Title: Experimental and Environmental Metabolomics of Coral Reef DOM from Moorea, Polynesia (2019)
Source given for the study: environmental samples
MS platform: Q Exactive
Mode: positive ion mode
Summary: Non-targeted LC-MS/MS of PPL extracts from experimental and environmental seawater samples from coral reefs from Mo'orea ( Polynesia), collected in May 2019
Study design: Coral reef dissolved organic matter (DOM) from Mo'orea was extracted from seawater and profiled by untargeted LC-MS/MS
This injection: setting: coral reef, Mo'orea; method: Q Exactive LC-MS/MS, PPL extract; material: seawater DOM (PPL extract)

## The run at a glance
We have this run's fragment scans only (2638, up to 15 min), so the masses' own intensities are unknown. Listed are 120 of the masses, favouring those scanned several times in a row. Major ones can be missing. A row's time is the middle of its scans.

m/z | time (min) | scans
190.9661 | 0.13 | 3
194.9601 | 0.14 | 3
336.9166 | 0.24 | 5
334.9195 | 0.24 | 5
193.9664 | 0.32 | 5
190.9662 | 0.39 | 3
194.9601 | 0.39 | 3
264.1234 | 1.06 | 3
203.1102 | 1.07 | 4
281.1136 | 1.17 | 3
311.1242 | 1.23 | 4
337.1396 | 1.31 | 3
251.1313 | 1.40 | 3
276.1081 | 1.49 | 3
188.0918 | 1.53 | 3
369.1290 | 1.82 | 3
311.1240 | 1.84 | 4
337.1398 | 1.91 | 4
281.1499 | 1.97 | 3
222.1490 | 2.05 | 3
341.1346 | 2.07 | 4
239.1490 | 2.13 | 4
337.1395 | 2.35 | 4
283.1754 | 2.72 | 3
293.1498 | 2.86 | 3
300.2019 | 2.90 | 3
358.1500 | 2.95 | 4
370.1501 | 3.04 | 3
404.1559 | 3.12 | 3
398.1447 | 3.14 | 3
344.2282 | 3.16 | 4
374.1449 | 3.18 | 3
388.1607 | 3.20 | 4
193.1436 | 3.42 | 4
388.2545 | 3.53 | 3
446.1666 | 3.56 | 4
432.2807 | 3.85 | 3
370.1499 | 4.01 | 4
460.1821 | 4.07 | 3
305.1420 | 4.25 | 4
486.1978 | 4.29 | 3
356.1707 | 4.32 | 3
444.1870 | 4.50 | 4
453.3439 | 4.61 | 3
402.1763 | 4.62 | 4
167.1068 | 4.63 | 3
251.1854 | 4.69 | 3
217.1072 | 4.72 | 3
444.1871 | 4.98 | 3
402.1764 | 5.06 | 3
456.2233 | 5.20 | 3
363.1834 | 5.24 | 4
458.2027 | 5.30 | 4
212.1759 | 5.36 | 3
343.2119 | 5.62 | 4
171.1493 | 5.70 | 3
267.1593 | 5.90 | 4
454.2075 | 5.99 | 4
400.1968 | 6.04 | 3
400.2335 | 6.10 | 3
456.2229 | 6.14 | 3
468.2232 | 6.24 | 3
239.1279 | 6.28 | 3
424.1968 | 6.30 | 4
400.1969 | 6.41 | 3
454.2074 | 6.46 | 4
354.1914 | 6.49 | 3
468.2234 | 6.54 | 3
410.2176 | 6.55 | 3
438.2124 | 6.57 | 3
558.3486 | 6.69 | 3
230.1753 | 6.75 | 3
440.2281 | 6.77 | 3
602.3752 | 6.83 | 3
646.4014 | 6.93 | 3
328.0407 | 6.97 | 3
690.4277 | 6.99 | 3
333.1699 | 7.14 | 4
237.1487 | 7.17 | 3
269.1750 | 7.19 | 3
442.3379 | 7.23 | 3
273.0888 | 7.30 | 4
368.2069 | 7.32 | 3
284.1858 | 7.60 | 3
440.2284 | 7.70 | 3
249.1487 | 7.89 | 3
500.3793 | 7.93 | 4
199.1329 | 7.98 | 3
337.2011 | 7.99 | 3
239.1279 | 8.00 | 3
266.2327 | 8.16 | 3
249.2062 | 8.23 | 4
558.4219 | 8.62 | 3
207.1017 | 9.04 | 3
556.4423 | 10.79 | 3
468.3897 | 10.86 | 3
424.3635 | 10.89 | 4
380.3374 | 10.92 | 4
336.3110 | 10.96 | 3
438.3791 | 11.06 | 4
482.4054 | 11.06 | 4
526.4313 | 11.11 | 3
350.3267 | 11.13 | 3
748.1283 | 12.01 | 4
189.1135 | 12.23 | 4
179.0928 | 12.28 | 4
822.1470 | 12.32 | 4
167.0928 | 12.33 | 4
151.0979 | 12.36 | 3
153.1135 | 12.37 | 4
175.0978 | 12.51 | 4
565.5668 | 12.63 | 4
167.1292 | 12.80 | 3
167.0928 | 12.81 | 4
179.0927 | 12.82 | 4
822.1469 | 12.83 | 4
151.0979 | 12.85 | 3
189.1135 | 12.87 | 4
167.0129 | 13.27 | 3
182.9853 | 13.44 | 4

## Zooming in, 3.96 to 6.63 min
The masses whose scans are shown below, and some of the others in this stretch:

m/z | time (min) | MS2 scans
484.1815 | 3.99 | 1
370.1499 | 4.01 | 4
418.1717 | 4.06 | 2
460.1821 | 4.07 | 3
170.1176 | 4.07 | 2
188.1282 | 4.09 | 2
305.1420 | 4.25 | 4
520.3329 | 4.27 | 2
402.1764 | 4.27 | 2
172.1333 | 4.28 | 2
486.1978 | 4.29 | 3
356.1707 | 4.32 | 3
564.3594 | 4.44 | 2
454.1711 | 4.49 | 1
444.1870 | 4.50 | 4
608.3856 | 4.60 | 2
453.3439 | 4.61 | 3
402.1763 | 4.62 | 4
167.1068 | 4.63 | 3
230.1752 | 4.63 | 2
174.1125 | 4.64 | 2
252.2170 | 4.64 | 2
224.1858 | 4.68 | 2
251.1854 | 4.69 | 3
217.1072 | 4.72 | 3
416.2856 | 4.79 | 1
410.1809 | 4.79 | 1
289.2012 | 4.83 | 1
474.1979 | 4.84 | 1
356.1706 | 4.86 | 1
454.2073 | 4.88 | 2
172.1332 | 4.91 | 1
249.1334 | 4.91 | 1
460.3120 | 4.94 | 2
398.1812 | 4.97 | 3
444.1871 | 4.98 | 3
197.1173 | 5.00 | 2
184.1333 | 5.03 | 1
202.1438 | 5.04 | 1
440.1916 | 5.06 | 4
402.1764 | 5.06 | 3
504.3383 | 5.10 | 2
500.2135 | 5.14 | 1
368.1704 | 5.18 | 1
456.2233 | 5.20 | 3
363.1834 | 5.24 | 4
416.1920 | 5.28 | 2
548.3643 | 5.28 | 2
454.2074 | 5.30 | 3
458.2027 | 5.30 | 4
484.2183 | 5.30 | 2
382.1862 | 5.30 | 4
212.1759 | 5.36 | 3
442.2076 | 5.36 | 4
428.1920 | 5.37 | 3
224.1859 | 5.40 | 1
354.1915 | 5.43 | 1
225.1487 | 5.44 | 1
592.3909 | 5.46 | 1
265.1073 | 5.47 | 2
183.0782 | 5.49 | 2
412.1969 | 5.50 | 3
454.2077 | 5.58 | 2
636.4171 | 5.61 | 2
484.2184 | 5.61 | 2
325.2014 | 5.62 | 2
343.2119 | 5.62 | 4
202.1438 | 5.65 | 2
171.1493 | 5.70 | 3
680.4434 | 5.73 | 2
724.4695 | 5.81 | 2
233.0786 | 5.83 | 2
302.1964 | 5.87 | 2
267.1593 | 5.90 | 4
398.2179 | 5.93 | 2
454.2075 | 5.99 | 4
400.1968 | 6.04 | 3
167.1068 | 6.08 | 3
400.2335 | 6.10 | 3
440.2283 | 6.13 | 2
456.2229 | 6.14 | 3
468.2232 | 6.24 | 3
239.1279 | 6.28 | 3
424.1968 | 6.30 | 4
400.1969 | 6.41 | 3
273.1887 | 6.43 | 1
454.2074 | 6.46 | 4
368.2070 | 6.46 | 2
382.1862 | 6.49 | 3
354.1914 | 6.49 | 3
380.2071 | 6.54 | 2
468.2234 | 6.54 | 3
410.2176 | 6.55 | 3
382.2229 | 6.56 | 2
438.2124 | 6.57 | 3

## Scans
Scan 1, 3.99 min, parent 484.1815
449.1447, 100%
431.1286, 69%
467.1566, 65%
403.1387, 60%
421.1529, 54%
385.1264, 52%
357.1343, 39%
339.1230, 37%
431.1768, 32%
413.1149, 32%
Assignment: Composition C22H30NO11+; not identified further.
Peaks:
  339.1230: C20H19O5+
  357.1343: C20H21O6+
  403.1387: C21H23O8+
  449.1447: C22H25O10+
  467.1566: C22H27O11+

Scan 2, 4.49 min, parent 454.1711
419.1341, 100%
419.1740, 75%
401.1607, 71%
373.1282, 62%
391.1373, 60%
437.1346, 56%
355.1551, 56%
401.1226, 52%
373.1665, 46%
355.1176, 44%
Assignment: Composition C21H28NO10+; not identified further. This ion alone may not settle the call.
Peaks:
  355.1176: C20H19O6+
  373.1282: C20H21O7+
  401.1226: C21H21O8+
  419.1341: C21H23O9+

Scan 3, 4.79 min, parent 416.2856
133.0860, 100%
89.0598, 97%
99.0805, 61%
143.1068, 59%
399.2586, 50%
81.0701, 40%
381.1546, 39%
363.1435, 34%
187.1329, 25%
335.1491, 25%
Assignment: C18H42NO9+; most likely C18H38O9 as [M+NH4]+. No structure assigned. Likely class: Organooxygen compounds.
Peaks:
  81.0701: C6H9+
  89.0598: C4H9O2+
  99.0805: C6H11O+
  133.0860: C6H13O3+
  143.1068: C8H15O2+
  187.1329: C10H19O3+
  399.2586: C18H39O9+

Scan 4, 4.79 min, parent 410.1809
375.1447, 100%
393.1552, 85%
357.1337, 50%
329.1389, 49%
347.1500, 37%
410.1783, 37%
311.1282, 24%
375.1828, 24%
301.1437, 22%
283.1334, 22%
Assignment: C20H28NO8+; most likely C20H24O8 as [M+NH4]+. No structure assigned.
Peaks:
  283.1334: C18H19O3+
  301.1437: C18H21O4+
  311.1282: C19H19O4+
  329.1389: C19H21O5+
  347.1500: C19H23O6+
  357.1337: C20H21O6+
  375.1447: C20H23O7+
  393.1552: C20H25O8+
  410.1783: precursor

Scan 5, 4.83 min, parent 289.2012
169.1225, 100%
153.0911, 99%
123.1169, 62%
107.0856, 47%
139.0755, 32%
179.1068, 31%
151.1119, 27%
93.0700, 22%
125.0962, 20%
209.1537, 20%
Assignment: C15H29O5+; most likely C15H28O5 as [M+H]+. No structure assigned.
Peaks:
  93.0700: C7H9+
  107.0856: C8H11+
  123.1169: C9H15+
  125.0962: C8H13O+
  139.0755: C8H11O2+
  151.1119: C10H15O+
  153.0911: C9H13O2+
  169.1225: C10H17O2+
  209.1537: C13H21O2+

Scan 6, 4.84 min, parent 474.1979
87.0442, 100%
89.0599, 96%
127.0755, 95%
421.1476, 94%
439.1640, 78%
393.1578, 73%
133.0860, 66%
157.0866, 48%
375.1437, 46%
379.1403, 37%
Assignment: Composition C21H32NO11+; not identified further.
Peaks:
  87.0442: C4H7O2+
  89.0599: C4H9O2+
  127.0755: C7H11O2+
  133.0860: C6H13O3+
  157.0866: C8H13O3+
  375.1437: C20H23O7+

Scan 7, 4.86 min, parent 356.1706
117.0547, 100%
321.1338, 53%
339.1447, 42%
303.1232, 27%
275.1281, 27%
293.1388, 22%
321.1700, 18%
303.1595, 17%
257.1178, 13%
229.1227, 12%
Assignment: Composition C17H26NO7+; not identified further.
Peaks:
  117.0547: C5H9O3+
  229.1227: C15H17O2+
  257.1178: C16H17O3+
  275.1281: C16H19O4+
  293.1388: C16H21O5+
  303.1232: C17H19O5+
  321.1338: C17H21O6+
  339.1447: C17H23O7+

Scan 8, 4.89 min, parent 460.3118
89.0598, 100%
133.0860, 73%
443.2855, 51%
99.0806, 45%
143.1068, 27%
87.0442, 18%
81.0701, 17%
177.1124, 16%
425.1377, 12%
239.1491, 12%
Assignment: C20H46NO10+; most likely C20H42O10 as [M+NH4]+. No structure assigned.
Peaks:
  81.0701: C6H9+
  87.0442: C4H7O2+
  89.0598: C4H9O2+
  99.0806: C6H11O+
  133.0860: C6H13O3+
  143.1068: C8H15O2+
  177.1124: C8H17O4+
  239.1491: C10H23O6+
  443.2855: C20H43O10+

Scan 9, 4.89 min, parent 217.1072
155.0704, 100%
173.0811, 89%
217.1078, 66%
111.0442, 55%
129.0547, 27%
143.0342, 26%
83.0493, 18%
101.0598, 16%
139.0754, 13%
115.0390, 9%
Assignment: Composition C10H17O5+; not identified further. Possibly formed in the source.
Peaks:
  83.0493: C5H7O+
  101.0598: C5H9O2+
  111.0442: C6H7O2+
  115.0390: C5H7O3+
  129.0547: C6H9O3+
  139.0754: C8H11O2+
  143.0342: C6H7O4+
  155.0704: C8H11O3+
  173.0811: C8H13O4+
  217.1078: precursor

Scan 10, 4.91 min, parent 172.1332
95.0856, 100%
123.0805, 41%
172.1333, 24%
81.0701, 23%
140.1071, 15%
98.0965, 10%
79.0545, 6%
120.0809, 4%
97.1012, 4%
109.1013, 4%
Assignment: Composition C9H18NO2+; not identified further.
Peaks:
  79.0545: C6H7+
  81.0701: C6H9+
  95.0856: C7H11+
  98.0965: C6H12N+
  120.0809: C8H10N+
  123.0805: C8H11O+
  140.1071: C8H14NO+
  172.1333: precursor

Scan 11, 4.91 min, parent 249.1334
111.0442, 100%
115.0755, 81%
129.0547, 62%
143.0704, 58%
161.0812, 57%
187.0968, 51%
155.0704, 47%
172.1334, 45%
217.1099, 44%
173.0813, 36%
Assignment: C11H21O6+; most likely C11H20O6 as [M+H]+. No structure assigned.
Chance of each structure for C11H20O6 [M+H]+:
  6-O-[2-(2-hydroxyethoxy)ethyl] 1-O-methyl hexanedioate, COC(=O)CCCCC(=O)OCCOCCO (in silico): 13%
  O=C(O)CCCCCC(=O)OCCOCCO (in silico): 4%
  other: 83%
Peaks:
  111.0442: C6H7O2+
  115.0755: C6H11O2+
  129.0547: C6H9O3+
  143.0704: C7H11O3+
  155.0704: C8H11O3+
  161.0812: C7H13O4+
  173.0813: C8H13O4+
  187.0968: C9H15O4+

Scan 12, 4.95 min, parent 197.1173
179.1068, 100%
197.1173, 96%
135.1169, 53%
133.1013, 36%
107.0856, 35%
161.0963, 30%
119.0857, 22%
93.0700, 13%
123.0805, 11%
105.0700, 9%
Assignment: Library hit: Loliolide; C11H16O3; [M+H]+; C1=C2C(C)(C)CC(O)CC2(C)OC1=O.
Peaks:
  93.0700: C7H9+
  105.0700: C8H9+
  107.0856: C8H11+
  119.0857: C9H11+
  123.0805: C8H11O+
  133.1013: C10H13+
  135.1169: C10H15+
  161.0963: C11H13O+
  179.1068: C11H15O2+
  197.1173: precursor

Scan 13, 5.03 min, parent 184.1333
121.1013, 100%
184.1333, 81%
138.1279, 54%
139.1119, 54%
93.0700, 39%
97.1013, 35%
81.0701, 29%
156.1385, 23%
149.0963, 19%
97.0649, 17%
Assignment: Level 3: related to the [M+H-H2O]+ ion of Sebacic acid, O=C(O)CCCCCCCCC(=O)O, with +HN -O (-0.9840 Da). That gives C10H18NO2+. The link is tentative.
Peaks:
  81.0701: C6H9+
  93.0700: C7H9+
  97.0649: C6H9O+
  97.1013: C7H13+
  121.1013: C9H13+
  138.1279: C9H16N+
  139.1119: C9H15O+
  149.0963: C10H13O+
  156.1385: C9H18NO+
  184.1333: precursor

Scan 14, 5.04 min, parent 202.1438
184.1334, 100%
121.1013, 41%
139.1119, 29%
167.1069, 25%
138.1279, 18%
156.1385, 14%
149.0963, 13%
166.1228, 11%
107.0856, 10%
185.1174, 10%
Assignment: [M+H]+ of C10H19NO3; best candidate, uncertain: 10-amino-10-oxodecanoic acid, NC(=O)CCCCCCCCC(=O)O. Likely class: Fatty Acyls.
Chance of each structure for C10H19NO3 [M+H]+:
  10-amino-10-oxodecanoic acid, NC(=O)CCCCCCCCC(=O)O: 62%
  8-amino-3,6-dimethyl-8-oxooctanoic acid, CC(CCC(C)CC(=O)O)CC(N)=O: 8%
  other: 30%
Peaks:
  107.0856: C8H11+
  121.1013: C9H13+
  138.1279: C9H16N+
  139.1119: C9H15O+
  149.0963: C10H13O+
  156.1385: C9H18NO+
  166.1228: C10H16NO+
  167.1069: C10H15O2+
  184.1334: C10H18NO2+
  185.1174: C10H17O3+

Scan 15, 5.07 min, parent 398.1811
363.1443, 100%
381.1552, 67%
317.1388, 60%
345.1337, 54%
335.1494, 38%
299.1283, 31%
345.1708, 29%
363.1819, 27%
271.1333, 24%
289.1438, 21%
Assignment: C19H28NO8+; most likely C19H24O8 as [M+NH4]+. No structure assigned.
Peaks:
  271.1333: C17H19O3+
  289.1438: C17H21O4+
  299.1283: C18H19O4+
  317.1388: C18H21O5+
  335.1494: C18H23O6+
  345.1337: C19H21O6+
  363.1443: C19H23O7+
  381.1552: C19H25O8+

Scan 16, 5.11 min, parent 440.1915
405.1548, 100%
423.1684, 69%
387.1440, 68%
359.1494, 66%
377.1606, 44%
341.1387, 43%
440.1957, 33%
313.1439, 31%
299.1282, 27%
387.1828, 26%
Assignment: C21H30NO9+; most likely C21H26O9 as [M+NH4]+. No structure assigned.
Peaks:
  299.1282: C18H19O4+
  313.1439: C19H21O4+
  341.1387: C20H21O5+
  359.1494: C20H23O6+
  377.1606: C20H25O7+
  387.1440: C21H23O7+
  405.1548: C21H25O8+
  440.1957: precursor

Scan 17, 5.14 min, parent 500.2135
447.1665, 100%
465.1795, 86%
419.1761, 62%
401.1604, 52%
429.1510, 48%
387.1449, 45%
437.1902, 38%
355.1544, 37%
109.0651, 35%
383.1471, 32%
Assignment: Composition C23H34NO11+; not identified further.
Peaks:
  109.0651: C7H9O+
  355.1544: C21H23O5+
  387.1449: C21H23O7+
  401.1604: C22H25O7+
  437.1902: C18H31NO11+•
  447.1665: C23H27O9+

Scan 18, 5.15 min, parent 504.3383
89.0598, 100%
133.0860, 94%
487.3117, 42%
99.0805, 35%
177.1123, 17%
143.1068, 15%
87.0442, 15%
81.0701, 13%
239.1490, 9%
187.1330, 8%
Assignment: C22H50NO11+; most likely C22H46O11 as [M+NH4]+. No structure assigned. Likely class: Organooxygen compounds.
Peaks:
  81.0701: C6H9+
  87.0442: C4H7O2+
  89.0598: C4H9O2+
  99.0805: C6H11O+
  133.0860: C6H13O3+
  143.1068: C8H15O2+
  177.1123: C8H17O4+
  187.1330: C10H19O3+
  239.1490: C10H23O6+
  487.3117: C22H47O11+

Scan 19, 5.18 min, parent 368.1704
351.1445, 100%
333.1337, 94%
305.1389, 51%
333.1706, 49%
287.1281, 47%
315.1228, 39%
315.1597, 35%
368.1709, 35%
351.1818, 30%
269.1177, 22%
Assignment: Composition C18H26NO7+; not identified further.
Peaks:
  269.1177: C17H17O3+
  287.1281: C17H19O4+
  305.1389: C17H21O5+
  315.1228: C18H19O5+
  333.1337: C18H21O6+
  351.1445: C18H23O7+
  368.1709: precursor

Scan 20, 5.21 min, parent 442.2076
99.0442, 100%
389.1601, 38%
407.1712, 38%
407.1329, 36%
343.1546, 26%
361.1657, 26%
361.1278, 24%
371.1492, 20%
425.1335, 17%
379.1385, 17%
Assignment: C21H32NO9+; most likely C21H28O9 as [M+NH4]+. No structure assigned.
Peaks:
  99.0442: C5H7O2+
  343.1546: C20H23O5+
  361.1278: C19H21O7+
  361.1657: C20H25O6+
  371.1492: C21H23O6+
  379.1385: C19H23O8+
  389.1601: C21H25O7+
  407.1712: C21H27O8+

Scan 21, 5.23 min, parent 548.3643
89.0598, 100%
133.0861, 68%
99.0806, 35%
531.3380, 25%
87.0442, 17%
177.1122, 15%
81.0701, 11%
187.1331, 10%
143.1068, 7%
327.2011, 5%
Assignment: C24H54NO12+; most likely C24H50O12 as [M+NH4]+. No structure assigned. Likely class: Organooxygen compounds.
Peaks:
  81.0701: C6H9+
  87.0442: C4H7O2+
  89.0598: C4H9O2+
  99.0806: C6H11O+
  133.0861: C6H13O3+
  143.1068: C8H15O2+
  177.1122: C8H17O4+
  187.1331: C10H19O3+
  327.2011: C14H31O8+
  531.3380: C24H51O12+

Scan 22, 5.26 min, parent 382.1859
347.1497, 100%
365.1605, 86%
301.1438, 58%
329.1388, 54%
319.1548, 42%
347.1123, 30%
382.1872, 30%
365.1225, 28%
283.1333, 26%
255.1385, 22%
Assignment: C19H28NO7+; most likely C19H24O7 as [M+NH4]+. No structure assigned.
Peaks:
  255.1385: C17H19O2+
  283.1333: C18H19O3+
  301.1438: C18H21O4+
  319.1548: C18H23O5+
  329.1388: C19H21O5+
  347.1497: C19H23O6+
  365.1605: C19H25O7+
  382.1872: precursor

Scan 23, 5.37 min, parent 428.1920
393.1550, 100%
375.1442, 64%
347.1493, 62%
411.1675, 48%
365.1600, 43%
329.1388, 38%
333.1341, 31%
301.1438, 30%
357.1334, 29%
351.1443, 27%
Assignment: Composition C20H30NO9+; not identified further.
Peaks:
  301.1438: C18H21O4+
  329.1388: C19H21O5+
  333.1341: C18H21O6+
  347.1493: C19H23O6+
  351.1443: C18H23O7+
  357.1334: C20H21O6+
  365.1600: C19H25O7+
  375.1442: C20H23O7+
  393.1550: C20H25O8+

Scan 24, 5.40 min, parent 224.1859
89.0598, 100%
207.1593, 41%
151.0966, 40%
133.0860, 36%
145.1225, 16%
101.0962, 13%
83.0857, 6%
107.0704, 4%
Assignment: [M+NH4]+ of C10H22O4: Triethylene glycol monobutyl ether, CCCCOCCOCCOCCO. Likely class: Organooxygen compounds.
Chance of each structure for C10H22O4 [M+NH4]+:
  Triethylene glycol monobutyl ether, CCCCOCCOCCOCCO: 96%
  other: 4%
Peaks:
  83.0857: C6H11+
  89.0598: C4H9O2+ from *CCOCCO
  101.0962: C6H13O+ from *CCOCCCC
  145.1225: C8H17O2+ from *CCOCCOCCCC
  151.0966: C6H15O4+ from *OCCOCCOCCO
  207.1593: C10H23O4+

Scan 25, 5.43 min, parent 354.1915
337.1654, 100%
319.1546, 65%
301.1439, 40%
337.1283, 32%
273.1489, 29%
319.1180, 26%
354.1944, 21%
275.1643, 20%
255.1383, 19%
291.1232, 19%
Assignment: Composition C18H28NO6+; not identified further.
Peaks:
  255.1383: C17H19O2+
  273.1489: C17H21O3+
  275.1643: C17H23O3+
  291.1232: C16H19O5+
  301.1439: C18H21O4+
  319.1546: C18H23O5+
  337.1654: C18H25O6+
  354.1944: precursor

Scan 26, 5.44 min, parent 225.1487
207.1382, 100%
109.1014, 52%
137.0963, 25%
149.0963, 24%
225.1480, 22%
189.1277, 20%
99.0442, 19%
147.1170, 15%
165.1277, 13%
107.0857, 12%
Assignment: C13H21O3+; most likely C13H20O3 as [M+H]+. No structure assigned.
Peaks:
  99.0442: C5H7O2+
  107.0857: C8H11+
  109.1014: C8H13+
  137.0963: C9H13O+
  147.1170: C11H15+
  149.0963: C10H13O+
  165.1277: C11H17O+
  189.1277: C13H17O+
  207.1382: C13H19O2+
  225.1480: precursor

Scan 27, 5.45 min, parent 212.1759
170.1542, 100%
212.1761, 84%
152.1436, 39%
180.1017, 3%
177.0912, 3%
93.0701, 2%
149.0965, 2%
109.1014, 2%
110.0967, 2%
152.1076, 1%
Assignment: C11H22N3O+; most likely C11H21N3O as [M+H]+. No structure assigned.
Peaks:
  152.1436: C10H18N+
  170.1542: C10H20NO+
  212.1761: precursor

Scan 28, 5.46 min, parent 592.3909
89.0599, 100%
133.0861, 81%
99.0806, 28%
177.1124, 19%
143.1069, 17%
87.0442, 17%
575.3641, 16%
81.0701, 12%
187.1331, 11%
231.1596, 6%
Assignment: C26H58NO13+; most likely C26H54O13 as [M+NH4]+. No structure assigned.
Peaks:
  81.0701: C6H9+
  87.0442: C4H7O2+
  89.0599: C4H9O2+
  99.0806: C6H11O+
  133.0861: C6H13O3+
  143.1069: C8H15O2+
  177.1124: C8H17O4+
  187.1331: C10H19O3+
  231.1596: C12H23O4+
  575.3641: C26H55O13+

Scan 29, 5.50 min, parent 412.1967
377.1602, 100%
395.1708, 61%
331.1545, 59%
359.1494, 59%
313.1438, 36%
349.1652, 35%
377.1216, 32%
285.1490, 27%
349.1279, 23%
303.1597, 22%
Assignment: C20H30NO8+; most likely C20H26O8 as [M+NH4]+. No structure assigned.
Peaks:
  285.1490: C18H21O3+
  303.1597: C18H23O4+
  313.1438: C19H21O4+
  331.1545: C19H23O5+
  349.1279: C18H21O7+
  349.1652: C19H25O6+
  359.1494: C20H23O6+
  377.1602: C20H25O7+
  395.1708: C20H27O8+

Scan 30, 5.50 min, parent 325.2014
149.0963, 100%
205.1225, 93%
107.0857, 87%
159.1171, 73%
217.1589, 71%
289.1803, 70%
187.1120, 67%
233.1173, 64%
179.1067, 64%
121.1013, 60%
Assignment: Composition C18H29O5+; not identified further.
Peaks:
  107.0857: C8H11+
  121.1013: C9H13+
  149.0963: C10H13O+
  159.1171: C12H15+
  179.1067: C11H15O2+
  205.1225: C13H17O2+
  217.1589: C15H21O+
  289.1803: C18H25O3+

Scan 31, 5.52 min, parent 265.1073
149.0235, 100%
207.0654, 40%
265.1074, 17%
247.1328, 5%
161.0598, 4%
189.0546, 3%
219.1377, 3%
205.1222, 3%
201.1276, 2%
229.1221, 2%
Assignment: Composition C14H17O5+; not identified further.
Peaks:
  149.0235: C8H5O3+
  161.0598: C10H9O2+
  207.0654: C11H11O4+
  265.1074: precursor

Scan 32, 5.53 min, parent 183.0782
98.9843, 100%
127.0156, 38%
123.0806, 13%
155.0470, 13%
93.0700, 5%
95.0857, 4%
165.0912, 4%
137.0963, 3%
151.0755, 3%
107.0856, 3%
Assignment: [M+H]+ of C6H15O4P: Triethyl phosphate, CCOP(=O)(OCC)OCC. Likely class: Organic phosphoric acids and derivatives.
Chance of each structure for C6H15O4P [M+H]+:
  Triethyl phosphate, CCOP(=O)(OCC)OCC: 96%
  other: 4%
Peaks:
  98.9843: H4O4P+
  127.0156: C2H8O4P+
  155.0470: C4H12O4P+

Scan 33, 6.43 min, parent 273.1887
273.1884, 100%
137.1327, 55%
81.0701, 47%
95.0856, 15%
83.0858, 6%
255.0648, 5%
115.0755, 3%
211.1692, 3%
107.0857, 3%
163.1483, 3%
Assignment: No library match. Candidate ion formulas, none certain: C15H29O2S+ 0.63. If C15H29O2S+: fragments: 211.1692 C13H23O2+, 163.1483 C12H19+, 137.1327 C10H17+, 115.0755 C6H11O2+, 107.0857 C8H11+, 95.0856 C7H11+, 83.0858 C6H11+, 81.0701 C6H9+.

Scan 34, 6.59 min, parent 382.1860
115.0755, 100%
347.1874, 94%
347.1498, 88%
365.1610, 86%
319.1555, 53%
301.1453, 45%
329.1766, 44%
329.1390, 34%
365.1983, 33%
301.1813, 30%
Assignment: C19H28NO7+; most likely C19H24O7 as [M+NH4]+. No structure assigned.
Peaks:
  115.0755: C6H11O2+
  329.1390: C19H21O5+
  347.1498: C19H23O6+
  365.1610: C19H25O7+

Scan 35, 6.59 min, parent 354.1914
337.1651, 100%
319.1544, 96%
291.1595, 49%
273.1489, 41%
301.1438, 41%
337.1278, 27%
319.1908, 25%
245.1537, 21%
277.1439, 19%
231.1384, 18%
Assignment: C18H28NO6+; most likely C18H24O6 as [M+NH4]+. No structure assigned.
Peaks:
  231.1384: C15H19O2+
  245.1537: C16H21O2+
  273.1489: C17H21O3+
  277.1439: C16H21O4+
  291.1595: C17H23O4+
  301.1438: C18H21O4+
  319.1544: C18H23O5+
  337.1651: C18H25O6+

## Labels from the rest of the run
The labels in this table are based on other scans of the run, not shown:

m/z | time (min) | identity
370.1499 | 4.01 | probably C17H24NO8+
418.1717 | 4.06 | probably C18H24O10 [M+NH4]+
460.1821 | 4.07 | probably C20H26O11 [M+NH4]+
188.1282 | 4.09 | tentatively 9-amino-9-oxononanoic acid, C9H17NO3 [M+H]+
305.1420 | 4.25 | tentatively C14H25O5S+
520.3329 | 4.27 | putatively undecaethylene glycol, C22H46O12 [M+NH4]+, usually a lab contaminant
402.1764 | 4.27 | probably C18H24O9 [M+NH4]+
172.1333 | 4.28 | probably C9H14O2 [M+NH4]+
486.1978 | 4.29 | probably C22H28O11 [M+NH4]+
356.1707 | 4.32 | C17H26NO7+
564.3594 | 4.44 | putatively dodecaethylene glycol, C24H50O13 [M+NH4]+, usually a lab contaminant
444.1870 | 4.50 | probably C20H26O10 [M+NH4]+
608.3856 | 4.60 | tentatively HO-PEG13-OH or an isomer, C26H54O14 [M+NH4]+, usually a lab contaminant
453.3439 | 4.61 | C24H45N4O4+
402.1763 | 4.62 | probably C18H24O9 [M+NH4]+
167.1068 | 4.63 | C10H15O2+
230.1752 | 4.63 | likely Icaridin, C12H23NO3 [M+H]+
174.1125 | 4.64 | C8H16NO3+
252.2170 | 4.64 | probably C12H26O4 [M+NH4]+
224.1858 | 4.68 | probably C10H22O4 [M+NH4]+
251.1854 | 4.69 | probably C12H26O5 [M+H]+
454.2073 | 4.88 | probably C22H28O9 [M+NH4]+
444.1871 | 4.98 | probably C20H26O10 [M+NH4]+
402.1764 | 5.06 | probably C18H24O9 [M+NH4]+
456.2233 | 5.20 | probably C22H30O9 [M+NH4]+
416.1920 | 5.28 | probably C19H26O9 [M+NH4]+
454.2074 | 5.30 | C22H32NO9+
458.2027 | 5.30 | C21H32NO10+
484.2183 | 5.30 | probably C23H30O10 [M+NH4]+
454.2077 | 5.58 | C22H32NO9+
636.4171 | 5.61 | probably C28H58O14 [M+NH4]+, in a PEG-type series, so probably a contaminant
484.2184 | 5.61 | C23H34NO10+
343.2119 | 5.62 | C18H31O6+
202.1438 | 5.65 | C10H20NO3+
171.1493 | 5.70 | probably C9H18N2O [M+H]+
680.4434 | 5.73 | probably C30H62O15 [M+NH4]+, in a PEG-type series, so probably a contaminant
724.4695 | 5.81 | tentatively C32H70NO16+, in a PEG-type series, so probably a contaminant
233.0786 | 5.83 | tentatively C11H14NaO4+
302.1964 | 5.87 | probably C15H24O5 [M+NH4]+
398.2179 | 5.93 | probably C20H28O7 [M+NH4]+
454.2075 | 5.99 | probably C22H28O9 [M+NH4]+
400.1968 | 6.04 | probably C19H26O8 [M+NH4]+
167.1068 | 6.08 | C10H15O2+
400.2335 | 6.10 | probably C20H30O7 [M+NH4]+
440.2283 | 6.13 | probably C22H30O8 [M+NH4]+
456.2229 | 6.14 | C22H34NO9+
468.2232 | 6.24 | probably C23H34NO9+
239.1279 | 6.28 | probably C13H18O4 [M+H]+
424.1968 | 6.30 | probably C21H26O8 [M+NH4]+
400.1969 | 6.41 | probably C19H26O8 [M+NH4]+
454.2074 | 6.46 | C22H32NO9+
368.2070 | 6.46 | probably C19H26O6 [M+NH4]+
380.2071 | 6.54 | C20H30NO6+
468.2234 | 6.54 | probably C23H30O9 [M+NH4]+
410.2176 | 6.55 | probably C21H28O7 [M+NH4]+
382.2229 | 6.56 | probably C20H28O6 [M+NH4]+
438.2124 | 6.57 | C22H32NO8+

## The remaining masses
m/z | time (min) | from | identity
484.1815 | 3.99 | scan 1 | C22H30NO11+
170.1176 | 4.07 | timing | probably [M+H-H2O]+ of the molecule that gives 188.1282 (tentatively 9-amino-9-oxononanoic acid)
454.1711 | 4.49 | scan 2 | probably C21H28NO10+
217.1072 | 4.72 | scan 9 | C10H17O5+
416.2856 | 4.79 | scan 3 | probably C18H38O9 [M+NH4]+, in a PEG-type series, so probably a contaminant
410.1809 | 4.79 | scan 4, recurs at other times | probably C20H24O8 [M+NH4]+ (perhaps background, or a peak's tail)
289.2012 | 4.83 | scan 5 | probably C15H28O5 [M+H]+
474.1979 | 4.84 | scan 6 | C21H32NO11+
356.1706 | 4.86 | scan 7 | C17H26NO7+
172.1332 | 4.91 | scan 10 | C9H18NO2+
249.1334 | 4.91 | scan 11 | probably C11H20O6 [M+H]+
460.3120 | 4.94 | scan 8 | probably C20H42O10 [M+NH4]+, in a PEG-type series, so probably a contaminant
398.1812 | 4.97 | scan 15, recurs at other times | probably C19H24O8 [M+NH4]+ (perhaps background, or a peak's tail)
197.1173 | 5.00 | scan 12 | putatively Loliolide, C11H16O3 [M+H]+
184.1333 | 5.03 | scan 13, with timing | probably [M+H-H2O]+ of the molecule that gives 202.1438 (tentatively 10-amino-10-oxodecanoic acid)
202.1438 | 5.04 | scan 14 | tentatively 10-amino-10-oxodecanoic acid, C10H19NO3 [M+H]+
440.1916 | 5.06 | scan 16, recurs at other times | probably C21H26O9 [M+NH4]+ (perhaps background, or a peak's tail)
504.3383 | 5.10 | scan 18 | probably C22H46O11 [M+NH4]+, in a PEG-type series, so probably a contaminant
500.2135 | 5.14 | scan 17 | C23H34NO11+
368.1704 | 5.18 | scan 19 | C18H26NO7+
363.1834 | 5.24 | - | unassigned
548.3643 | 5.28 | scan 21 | probably C24H50O12 [M+NH4]+, in a PEG-type series, so probably a contaminant
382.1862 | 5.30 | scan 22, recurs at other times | probably C19H24O7 [M+NH4]+ (perhaps background, or a peak's tail)
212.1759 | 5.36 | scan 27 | probably C11H21N3O [M+H]+
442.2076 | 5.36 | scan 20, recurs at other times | probably C21H28O9 [M+NH4]+ (perhaps background, or a peak's tail)
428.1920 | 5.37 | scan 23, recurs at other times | C20H30NO9+ (perhaps background, or a peak's tail)
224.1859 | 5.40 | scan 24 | Triethylene glycol monobutyl ether, C10H22O4 [M+NH4]+, usually a lab contaminant
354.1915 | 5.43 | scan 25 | C18H28NO6+
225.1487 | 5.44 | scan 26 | probably C13H20O3 [M+H]+
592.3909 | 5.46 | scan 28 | probably C26H54O13 [M+NH4]+, in a PEG-type series, so probably a contaminant
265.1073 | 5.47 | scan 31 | C14H17O5+
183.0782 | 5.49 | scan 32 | Triethyl phosphate, C6H15O4P [M+H]+, usually a lab contaminant
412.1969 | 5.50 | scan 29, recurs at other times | probably C20H26O8 [M+NH4]+ (perhaps background, or a peak's tail)
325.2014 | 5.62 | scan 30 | C18H29O5+
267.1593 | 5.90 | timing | probably [M+H-H2O]+ of the molecule that gives 302.1964 (C15H24O5)
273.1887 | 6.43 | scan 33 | unassigned
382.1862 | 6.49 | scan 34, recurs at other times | probably C19H24O7 [M+NH4]+ (perhaps background, or a peak's tail)
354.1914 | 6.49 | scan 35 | probably C18H24O6 [M+NH4]+

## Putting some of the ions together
- At 4.09 min, 2 masses probably come from one molecule, tentatively 9-amino-9-oxononanoic acid (C9H17NO3): 188.1282 [M+H]+ and 170.1176 [M+H-H2O]+.
- At 5.04 min, 2 masses probably come from one molecule, tentatively 10-amino-10-oxodecanoic acid (C10H19NO3): 202.1438 [M+H]+ and 184.1333 [M+H-H2O]+.
- At 5.87 min, 2 masses probably come from one molecule, C15H24O5: 302.1964 [M+NH4]+ and 267.1593 [M+H-H2O]+.